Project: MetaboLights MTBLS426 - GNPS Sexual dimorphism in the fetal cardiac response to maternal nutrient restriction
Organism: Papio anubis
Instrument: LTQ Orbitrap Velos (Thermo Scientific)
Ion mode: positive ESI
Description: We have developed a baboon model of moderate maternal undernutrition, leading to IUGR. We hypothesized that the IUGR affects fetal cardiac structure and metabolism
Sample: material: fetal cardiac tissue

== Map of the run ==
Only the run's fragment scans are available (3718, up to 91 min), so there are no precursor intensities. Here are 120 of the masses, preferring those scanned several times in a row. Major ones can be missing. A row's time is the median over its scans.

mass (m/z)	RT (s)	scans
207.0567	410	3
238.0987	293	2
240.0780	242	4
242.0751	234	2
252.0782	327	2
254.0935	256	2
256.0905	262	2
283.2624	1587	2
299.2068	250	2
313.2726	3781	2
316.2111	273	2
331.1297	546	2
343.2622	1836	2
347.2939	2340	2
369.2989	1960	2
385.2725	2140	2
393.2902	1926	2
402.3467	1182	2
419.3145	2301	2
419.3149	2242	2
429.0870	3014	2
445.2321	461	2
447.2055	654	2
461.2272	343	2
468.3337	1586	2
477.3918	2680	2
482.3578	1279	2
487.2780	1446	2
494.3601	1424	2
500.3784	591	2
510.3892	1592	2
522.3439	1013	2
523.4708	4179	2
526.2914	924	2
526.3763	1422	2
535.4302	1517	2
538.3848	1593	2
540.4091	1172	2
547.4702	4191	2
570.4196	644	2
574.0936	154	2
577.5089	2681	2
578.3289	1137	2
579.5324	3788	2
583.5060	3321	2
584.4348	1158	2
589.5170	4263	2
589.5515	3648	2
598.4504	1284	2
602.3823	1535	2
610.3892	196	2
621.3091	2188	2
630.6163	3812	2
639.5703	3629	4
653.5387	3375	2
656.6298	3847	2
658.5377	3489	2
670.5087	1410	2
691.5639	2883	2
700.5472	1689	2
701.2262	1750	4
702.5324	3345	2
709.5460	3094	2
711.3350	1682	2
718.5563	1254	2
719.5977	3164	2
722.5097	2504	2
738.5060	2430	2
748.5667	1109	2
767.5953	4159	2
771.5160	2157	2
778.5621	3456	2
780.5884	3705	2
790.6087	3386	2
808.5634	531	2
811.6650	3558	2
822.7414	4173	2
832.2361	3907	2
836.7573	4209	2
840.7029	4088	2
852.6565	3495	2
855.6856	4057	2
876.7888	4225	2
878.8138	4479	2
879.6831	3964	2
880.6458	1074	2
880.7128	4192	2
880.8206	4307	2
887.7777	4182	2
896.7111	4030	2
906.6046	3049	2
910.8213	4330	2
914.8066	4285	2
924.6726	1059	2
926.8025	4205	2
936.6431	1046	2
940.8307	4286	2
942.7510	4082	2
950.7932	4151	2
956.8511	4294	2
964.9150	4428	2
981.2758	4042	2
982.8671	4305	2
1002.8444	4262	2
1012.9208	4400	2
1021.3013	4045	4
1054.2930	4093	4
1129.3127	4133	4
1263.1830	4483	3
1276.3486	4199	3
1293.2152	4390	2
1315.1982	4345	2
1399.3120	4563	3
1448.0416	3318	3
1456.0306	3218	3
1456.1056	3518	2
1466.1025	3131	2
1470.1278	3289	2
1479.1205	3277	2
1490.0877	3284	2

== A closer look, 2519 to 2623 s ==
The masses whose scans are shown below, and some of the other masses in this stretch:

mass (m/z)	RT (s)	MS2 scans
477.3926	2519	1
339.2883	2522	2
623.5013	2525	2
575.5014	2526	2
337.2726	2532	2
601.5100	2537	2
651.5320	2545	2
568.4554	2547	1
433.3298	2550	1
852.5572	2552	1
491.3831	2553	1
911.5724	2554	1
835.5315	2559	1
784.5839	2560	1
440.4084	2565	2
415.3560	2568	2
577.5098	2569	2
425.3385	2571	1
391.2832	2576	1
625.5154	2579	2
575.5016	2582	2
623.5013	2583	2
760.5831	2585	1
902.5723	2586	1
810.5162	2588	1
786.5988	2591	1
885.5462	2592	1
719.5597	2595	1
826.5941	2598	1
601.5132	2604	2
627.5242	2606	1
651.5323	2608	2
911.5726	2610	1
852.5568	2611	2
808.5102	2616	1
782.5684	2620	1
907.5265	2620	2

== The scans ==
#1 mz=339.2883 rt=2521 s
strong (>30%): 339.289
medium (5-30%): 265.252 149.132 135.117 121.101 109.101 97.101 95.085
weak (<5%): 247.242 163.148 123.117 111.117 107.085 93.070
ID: Likely formula C21H40O4 ([M+H-H2O]+, ion C21H39O3+). Confidence 0.84.
Peak assignments:
  m/z 339.289 C21H39O3+ precursor
  m/z 265.252 C18H33O+ (loss of C3H6O2)
  m/z 247.242 C18H31+ (loss of C3H8O3)
  m/z 163.148 C12H19+
  m/z 149.132 C11H17+
  m/z 135.117 C10H15+
  m/z 123.117 C9H15+
  m/z 121.101 C9H13+
  m/z 111.117 C8H15+
  m/z 109.101 C8H13+
  m/z 107.085 C8H11+
  m/z 97.101 C7H13+
  m/z 95.085 C7H11+
  m/z 93.070 C7H9+

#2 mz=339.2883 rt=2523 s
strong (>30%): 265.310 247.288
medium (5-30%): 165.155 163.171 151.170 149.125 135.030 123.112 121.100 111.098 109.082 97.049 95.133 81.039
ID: Ion formula C21H39O3+; adduct and structure open. This scan alone may not settle the call. Some main peaks are unassigned, so the spectrum may be mixed.

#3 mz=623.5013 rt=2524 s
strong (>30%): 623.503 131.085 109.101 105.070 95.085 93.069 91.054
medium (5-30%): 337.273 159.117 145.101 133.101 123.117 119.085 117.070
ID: Likely formula C41H68O5 ([M+H-H2O]+, ion C41H67O4+). Confidence 0.96. Likely class: Glycerolipids.
Peak assignments:
  m/z 623.503 C41H67O4+ precursor
  m/z 337.273 C21H37O3+
  m/z 159.117 C12H15+
  m/z 145.101 C11H13+
  m/z 133.101 C10H13+
  m/z 131.085 C10H11+
  m/z 123.117 C9H15+
  m/z 119.085 C9H11+
  m/z 117.070 C9H9+
  m/z 109.101 C8H13+
  m/z 105.070 C8H9+
  m/z 95.085 C7H11+
  m/z 93.069 C7H9+
  m/z 91.054 C7H7+

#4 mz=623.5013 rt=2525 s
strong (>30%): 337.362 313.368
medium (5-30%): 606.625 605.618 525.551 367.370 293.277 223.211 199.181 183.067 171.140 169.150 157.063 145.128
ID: Ion formula C41H67O4+; adduct and structure open. This scan alone may not settle the call. Some main peaks are unassigned, so the spectrum may be mixed.

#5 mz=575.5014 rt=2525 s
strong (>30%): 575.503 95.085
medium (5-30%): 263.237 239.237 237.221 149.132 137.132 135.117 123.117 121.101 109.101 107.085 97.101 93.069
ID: Likely formula C37H68O5 ([M+H-H2O]+, ion C37H67O4+). Confidence 0.94. Likely class: Glycerolipids.
Peak assignments:
  m/z 575.503 C37H67O4+ precursor
  m/z 263.237 C18H31O+
  m/z 239.237 C16H31O+
  m/z 237.221 C16H29O+
  m/z 149.132 C11H17+
  m/z 137.132 C10H17+
  m/z 135.117 C10H15+
  m/z 123.117 C9H15+
  m/z 121.101 C9H13+
  m/z 109.101 C8H13+
  m/z 107.085 C8H11+
  m/z 97.101 C7H13+
  m/z 95.085 C7H11+
  m/z 93.069 C7H9+

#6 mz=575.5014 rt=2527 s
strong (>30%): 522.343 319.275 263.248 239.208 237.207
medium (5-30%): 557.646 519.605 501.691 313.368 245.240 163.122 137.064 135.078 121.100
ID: Ion formula C37H67O4+; adduct and structure open. This scan alone may not settle the call. Some main peaks are unassigned, so the spectrum may be mixed.

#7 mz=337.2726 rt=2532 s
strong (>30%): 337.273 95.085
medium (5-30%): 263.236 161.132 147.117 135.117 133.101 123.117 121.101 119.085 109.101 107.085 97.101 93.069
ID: Ion formula C21H37O3+; adduct and structure open. Confidence 1.00.
Peak assignments:
  m/z 337.273 C21H37O3+ precursor
  m/z 263.236 C18H31O+ (loss of C3H6O2)
  m/z 161.132 C12H17+
  m/z 147.117 C11H15+
  m/z 135.117 C10H15+
  m/z 133.101 C10H13+
  m/z 123.117 C9H15+
  m/z 121.101 C9H13+
  m/z 119.085 C9H11+
  m/z 109.101 C8H13+
  m/z 107.085 C8H11+
  m/z 97.101 C7H13+
  m/z 95.085 C7H11+
  m/z 93.069 C7H9+

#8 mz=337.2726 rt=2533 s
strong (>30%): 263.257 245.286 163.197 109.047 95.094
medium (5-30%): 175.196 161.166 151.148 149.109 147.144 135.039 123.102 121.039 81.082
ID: Ion formula probably C21H37O3+. Some main peaks are unassigned, so the spectrum may be mixed.

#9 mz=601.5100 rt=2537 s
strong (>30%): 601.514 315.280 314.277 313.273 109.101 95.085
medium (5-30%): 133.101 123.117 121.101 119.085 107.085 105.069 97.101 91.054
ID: Small ions: 133.101 C10H13+, 123.117 C9H15+, 121.101 C9H13+, 119.085 C9H11+, 109.101 C8H13+, 107.085 C8H11+, 105.069 C8H9+, 97.101 C7H13+, 95.085 C7H11+, 91.054 C7H7+. Often a marker: 91.054 (benzyl or tropylium); isomers are possible.

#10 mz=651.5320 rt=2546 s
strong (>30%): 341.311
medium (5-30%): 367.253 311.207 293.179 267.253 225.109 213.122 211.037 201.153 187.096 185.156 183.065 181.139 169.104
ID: Ion formula C43H71O4+; adduct and structure open. This scan alone may not settle the call. Some main peaks are unassigned, so the spectrum may be mixed.

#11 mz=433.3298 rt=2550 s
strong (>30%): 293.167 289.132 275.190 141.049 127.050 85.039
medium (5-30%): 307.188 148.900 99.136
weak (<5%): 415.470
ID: Small ions: 127.050 C5H7N2O2+, 85.039 C3H5N2O+.

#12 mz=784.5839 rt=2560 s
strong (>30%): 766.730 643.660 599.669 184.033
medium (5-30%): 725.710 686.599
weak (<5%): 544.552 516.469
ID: Ion formula probably C44H83NO8P+. This scan alone may not settle the call. Some main peaks are unassigned, so the spectrum may be mixed.

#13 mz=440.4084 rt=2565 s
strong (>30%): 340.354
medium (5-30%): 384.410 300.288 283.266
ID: Ion formula probably C27H54NO3+.

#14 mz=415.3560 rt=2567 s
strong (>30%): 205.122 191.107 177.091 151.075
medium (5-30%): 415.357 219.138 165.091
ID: Ion formula C28H47O2+; adduct and structure open. Confidence 0.99.
Peak assignments:
  m/z 415.357 C28H47O2+ precursor
  m/z 219.138 C14H19O2+
  m/z 205.122 C13H17O2+
  m/z 191.107 C12H15O2+
  m/z 177.091 C11H13O2+
  m/z 165.091 C10H13O2+
  m/z 151.075 C9H11O2+

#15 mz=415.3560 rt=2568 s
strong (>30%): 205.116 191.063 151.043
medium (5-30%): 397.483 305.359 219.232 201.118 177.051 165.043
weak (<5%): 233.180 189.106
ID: Ion formula C28H47O2+; adduct and structure open. This scan alone may not settle the call. Some main peaks are unassigned, so the spectrum may be mixed.

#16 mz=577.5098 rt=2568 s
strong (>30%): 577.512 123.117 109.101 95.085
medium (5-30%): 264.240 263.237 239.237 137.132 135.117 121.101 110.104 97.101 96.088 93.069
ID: Tentative formulas, best first: C37H70O2P+ 0.50; C36H69N2OS+ 0.48. Small ions: 137.132 C10H17+, 135.117 C10H15+, 123.117 C9H15+, 121.101 C9H13+, 109.101 C8H13+, 97.101 C7H13+, 95.085 C7H11+, 93.069 C7H9+.

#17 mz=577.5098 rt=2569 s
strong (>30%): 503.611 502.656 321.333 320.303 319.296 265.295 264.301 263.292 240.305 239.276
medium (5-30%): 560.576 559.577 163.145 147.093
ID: Not annotated.

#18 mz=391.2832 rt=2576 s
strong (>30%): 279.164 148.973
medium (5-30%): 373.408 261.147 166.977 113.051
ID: Likely formula C24H38O4 ([M+H]+, ion C24H39O4+). Some main peaks are unassigned, so the spectrum may be mixed.

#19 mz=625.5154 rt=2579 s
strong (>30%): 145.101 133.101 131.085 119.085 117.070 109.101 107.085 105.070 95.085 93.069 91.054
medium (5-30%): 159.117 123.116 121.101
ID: Likely formula C41H70O5 ([M+H-H2O]+, ion C41H69O4+). Confidence 0.97. Likely class: Glycerolipids.
Peak assignments:
  m/z 159.117 C12H15+
  m/z 145.101 C11H13+
  m/z 133.101 C10H13+
  m/z 131.085 C10H11+
  m/z 123.116 C9H15+
  m/z 121.101 C9H13+
  m/z 119.085 C9H11+
  m/z 117.070 C9H9+
  m/z 109.101 C8H13+
  m/z 107.085 C8H11+
  m/z 105.070 C8H9+
  m/z 95.085 C7H11+
  m/z 93.069 C7H9+
  m/z 91.054 C7H7+

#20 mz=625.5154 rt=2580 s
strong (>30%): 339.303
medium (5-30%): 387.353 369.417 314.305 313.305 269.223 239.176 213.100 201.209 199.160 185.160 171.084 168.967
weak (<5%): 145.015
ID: Likely formula C41H70O5 ([M+H-H2O]+, ion C41H69O4+). Confidence 0.91. Likely class: Glycerolipids. This scan alone may not settle the call.
Peak assignments:
  m/z 339.303 C25H39+

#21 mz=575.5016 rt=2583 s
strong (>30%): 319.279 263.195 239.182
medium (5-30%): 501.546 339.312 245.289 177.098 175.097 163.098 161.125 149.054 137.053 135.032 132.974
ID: Ion formula C37H67O4+; adduct and structure open. This scan alone may not settle the call. Some main peaks are unassigned, so the spectrum may be mixed.

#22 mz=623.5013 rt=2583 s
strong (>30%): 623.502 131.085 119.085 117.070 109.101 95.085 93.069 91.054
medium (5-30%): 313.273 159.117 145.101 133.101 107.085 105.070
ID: Likely formula C41H68O5 ([M+H-H2O]+, ion C41H67O4+). Confidence 0.96. Likely class: Glycerolipids.
Peak assignments:
  m/z 623.502 C41H67O4+ precursor
  m/z 313.273 C19H37O3+
  m/z 159.117 C12H15+
  m/z 145.101 C11H13+
  m/z 133.101 C10H13+
  m/z 131.085 C10H11+
  m/z 119.085 C9H11+
  m/z 117.070 C9H9+
  m/z 109.101 C8H13+
  m/z 107.085 C8H11+
  m/z 105.070 C8H9+
  m/z 95.085 C7H11+
  m/z 93.069 C7H9+
  m/z 91.054 C7H7+

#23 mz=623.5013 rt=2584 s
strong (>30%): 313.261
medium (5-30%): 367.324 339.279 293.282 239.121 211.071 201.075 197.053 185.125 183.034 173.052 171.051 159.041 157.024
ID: Ion formula C41H67O4+; adduct and structure open. This scan alone may not settle the call. Some main peaks are unassigned, so the spectrum may be mixed.

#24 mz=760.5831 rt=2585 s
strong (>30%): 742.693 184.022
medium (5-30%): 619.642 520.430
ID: Ion formula probably C42H83NO8P+.

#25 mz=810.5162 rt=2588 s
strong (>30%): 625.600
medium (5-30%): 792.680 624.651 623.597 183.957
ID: Ion formula probably C44H75NO10P+. What was isolated is the M+2 isotope of that ion.

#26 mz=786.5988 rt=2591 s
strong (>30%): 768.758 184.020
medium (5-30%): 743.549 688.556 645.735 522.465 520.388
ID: Ion formula probably C44H85NO8P+. Some main peaks are unassigned, so the spectrum may be mixed.

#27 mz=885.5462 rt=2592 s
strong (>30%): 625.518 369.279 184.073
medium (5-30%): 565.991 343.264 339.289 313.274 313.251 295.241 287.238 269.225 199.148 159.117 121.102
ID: Small ions: 159.117 C12H15+, 121.102 C9H13+.

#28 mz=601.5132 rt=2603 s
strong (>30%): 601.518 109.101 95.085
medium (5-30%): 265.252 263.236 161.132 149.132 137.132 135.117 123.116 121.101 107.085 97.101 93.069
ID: Tentative formulas, best first: C34H69N2O6+ 0.71. Assuming C34H69N2O6+: assigned ions: 265.252 C18H33O+, 263.236 C18H31O+, 161.132 C12H17+, 149.132 C11H17+, 137.132 C10H17+, 135.117 C10H15+, 123.116 C9H15+, 121.101 C9H13+, 109.101 C8H13+, 107.085 C8H11+, 97.101 C7H13+, 95.085 C7H11+, 93.069 C7H9+.

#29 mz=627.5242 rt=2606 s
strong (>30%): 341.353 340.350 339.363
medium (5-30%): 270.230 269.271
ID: Ion formula probably C41H69O4+. What was isolated is the M+2 isotope of that ion.

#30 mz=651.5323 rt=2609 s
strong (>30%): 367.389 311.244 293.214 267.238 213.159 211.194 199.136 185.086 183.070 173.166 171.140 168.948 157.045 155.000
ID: Ion formula C43H71O4+; adduct and structure open. This scan alone may not settle the call. Some main peaks are unassigned, so the spectrum may be mixed.

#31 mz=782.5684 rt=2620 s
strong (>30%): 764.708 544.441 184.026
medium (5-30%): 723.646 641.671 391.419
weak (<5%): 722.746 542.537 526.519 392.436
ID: Ion formula probably C44H81NO8P+. Some main peaks are unassigned, so the spectrum may be mixed.

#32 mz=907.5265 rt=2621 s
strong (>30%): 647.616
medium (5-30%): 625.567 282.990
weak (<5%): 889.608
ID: Ion formula probably C47H81NaO13P+. Another ion of the same compound would help confirm this.

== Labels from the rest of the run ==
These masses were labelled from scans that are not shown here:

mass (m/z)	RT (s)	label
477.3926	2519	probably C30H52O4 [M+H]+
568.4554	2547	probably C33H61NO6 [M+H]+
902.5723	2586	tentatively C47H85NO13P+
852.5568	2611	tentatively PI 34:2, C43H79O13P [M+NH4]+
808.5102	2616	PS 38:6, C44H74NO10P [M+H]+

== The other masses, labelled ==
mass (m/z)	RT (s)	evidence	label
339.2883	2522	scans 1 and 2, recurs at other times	probably C21H40O4 [M+H-H2O]+ (perhaps background, or a peak's tail)
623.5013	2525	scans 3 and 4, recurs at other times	probably C41H68O5 [M+H-H2O]+ (perhaps background, or a peak's tail)
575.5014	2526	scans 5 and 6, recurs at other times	probably C37H68O5 [M+H-H2O]+ (perhaps background, or a peak's tail)
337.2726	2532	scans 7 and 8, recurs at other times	C21H37O3+ (perhaps background, or a peak's tail)
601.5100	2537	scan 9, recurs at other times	unknown (perhaps background, or a peak's tail)
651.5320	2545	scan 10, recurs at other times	probably C43H71O4+ (the spectrum may be mixed) (perhaps background, or a peak's tail)
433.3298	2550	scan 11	unknown
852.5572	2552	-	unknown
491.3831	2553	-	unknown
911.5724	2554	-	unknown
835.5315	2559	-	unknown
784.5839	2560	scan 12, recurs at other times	tentatively C44H83NO8P+ (the spectrum may be mixed) (perhaps background, or a peak's tail)
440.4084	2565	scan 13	tentatively C27H54NO3+
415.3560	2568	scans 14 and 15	C28H47O2+
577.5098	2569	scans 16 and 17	unknown
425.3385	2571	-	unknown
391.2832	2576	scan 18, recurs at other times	probably C24H38O4 [M+H]+ (the spectrum may be mixed) (perhaps background, or a peak's tail)
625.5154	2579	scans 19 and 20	probably C41H70O5 [M+H-H2O]+
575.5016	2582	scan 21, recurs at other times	probably C37H67O4+ (the spectrum may be mixed) (perhaps background, or a peak's tail)
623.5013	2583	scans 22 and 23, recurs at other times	probably C41H68O5 [M+H-H2O]+ (perhaps background, or a peak's tail)
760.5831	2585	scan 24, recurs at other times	tentatively C42H83NO8P+ (perhaps background, or a peak's tail)
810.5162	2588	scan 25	perhaps an isotope peak of C44H75NO10P+
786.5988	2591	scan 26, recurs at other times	tentatively C44H85NO8P+ (the spectrum may be mixed) (perhaps background, or a peak's tail)
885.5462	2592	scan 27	unknown
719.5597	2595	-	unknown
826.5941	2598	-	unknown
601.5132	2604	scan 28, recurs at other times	unknown (perhaps background, or a peak's tail)
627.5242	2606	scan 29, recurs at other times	perhaps an isotope peak of C41H69O4+ (perhaps background, or a peak's tail)
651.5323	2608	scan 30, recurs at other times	probably C43H71O4+ (the spectrum may be mixed) (perhaps background, or a peak's tail)
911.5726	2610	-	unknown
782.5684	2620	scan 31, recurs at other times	tentatively C44H81NO8P+ (the spectrum may be mixed) (perhaps background, or a peak's tail)
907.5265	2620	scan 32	tentatively C47H81NaO13P+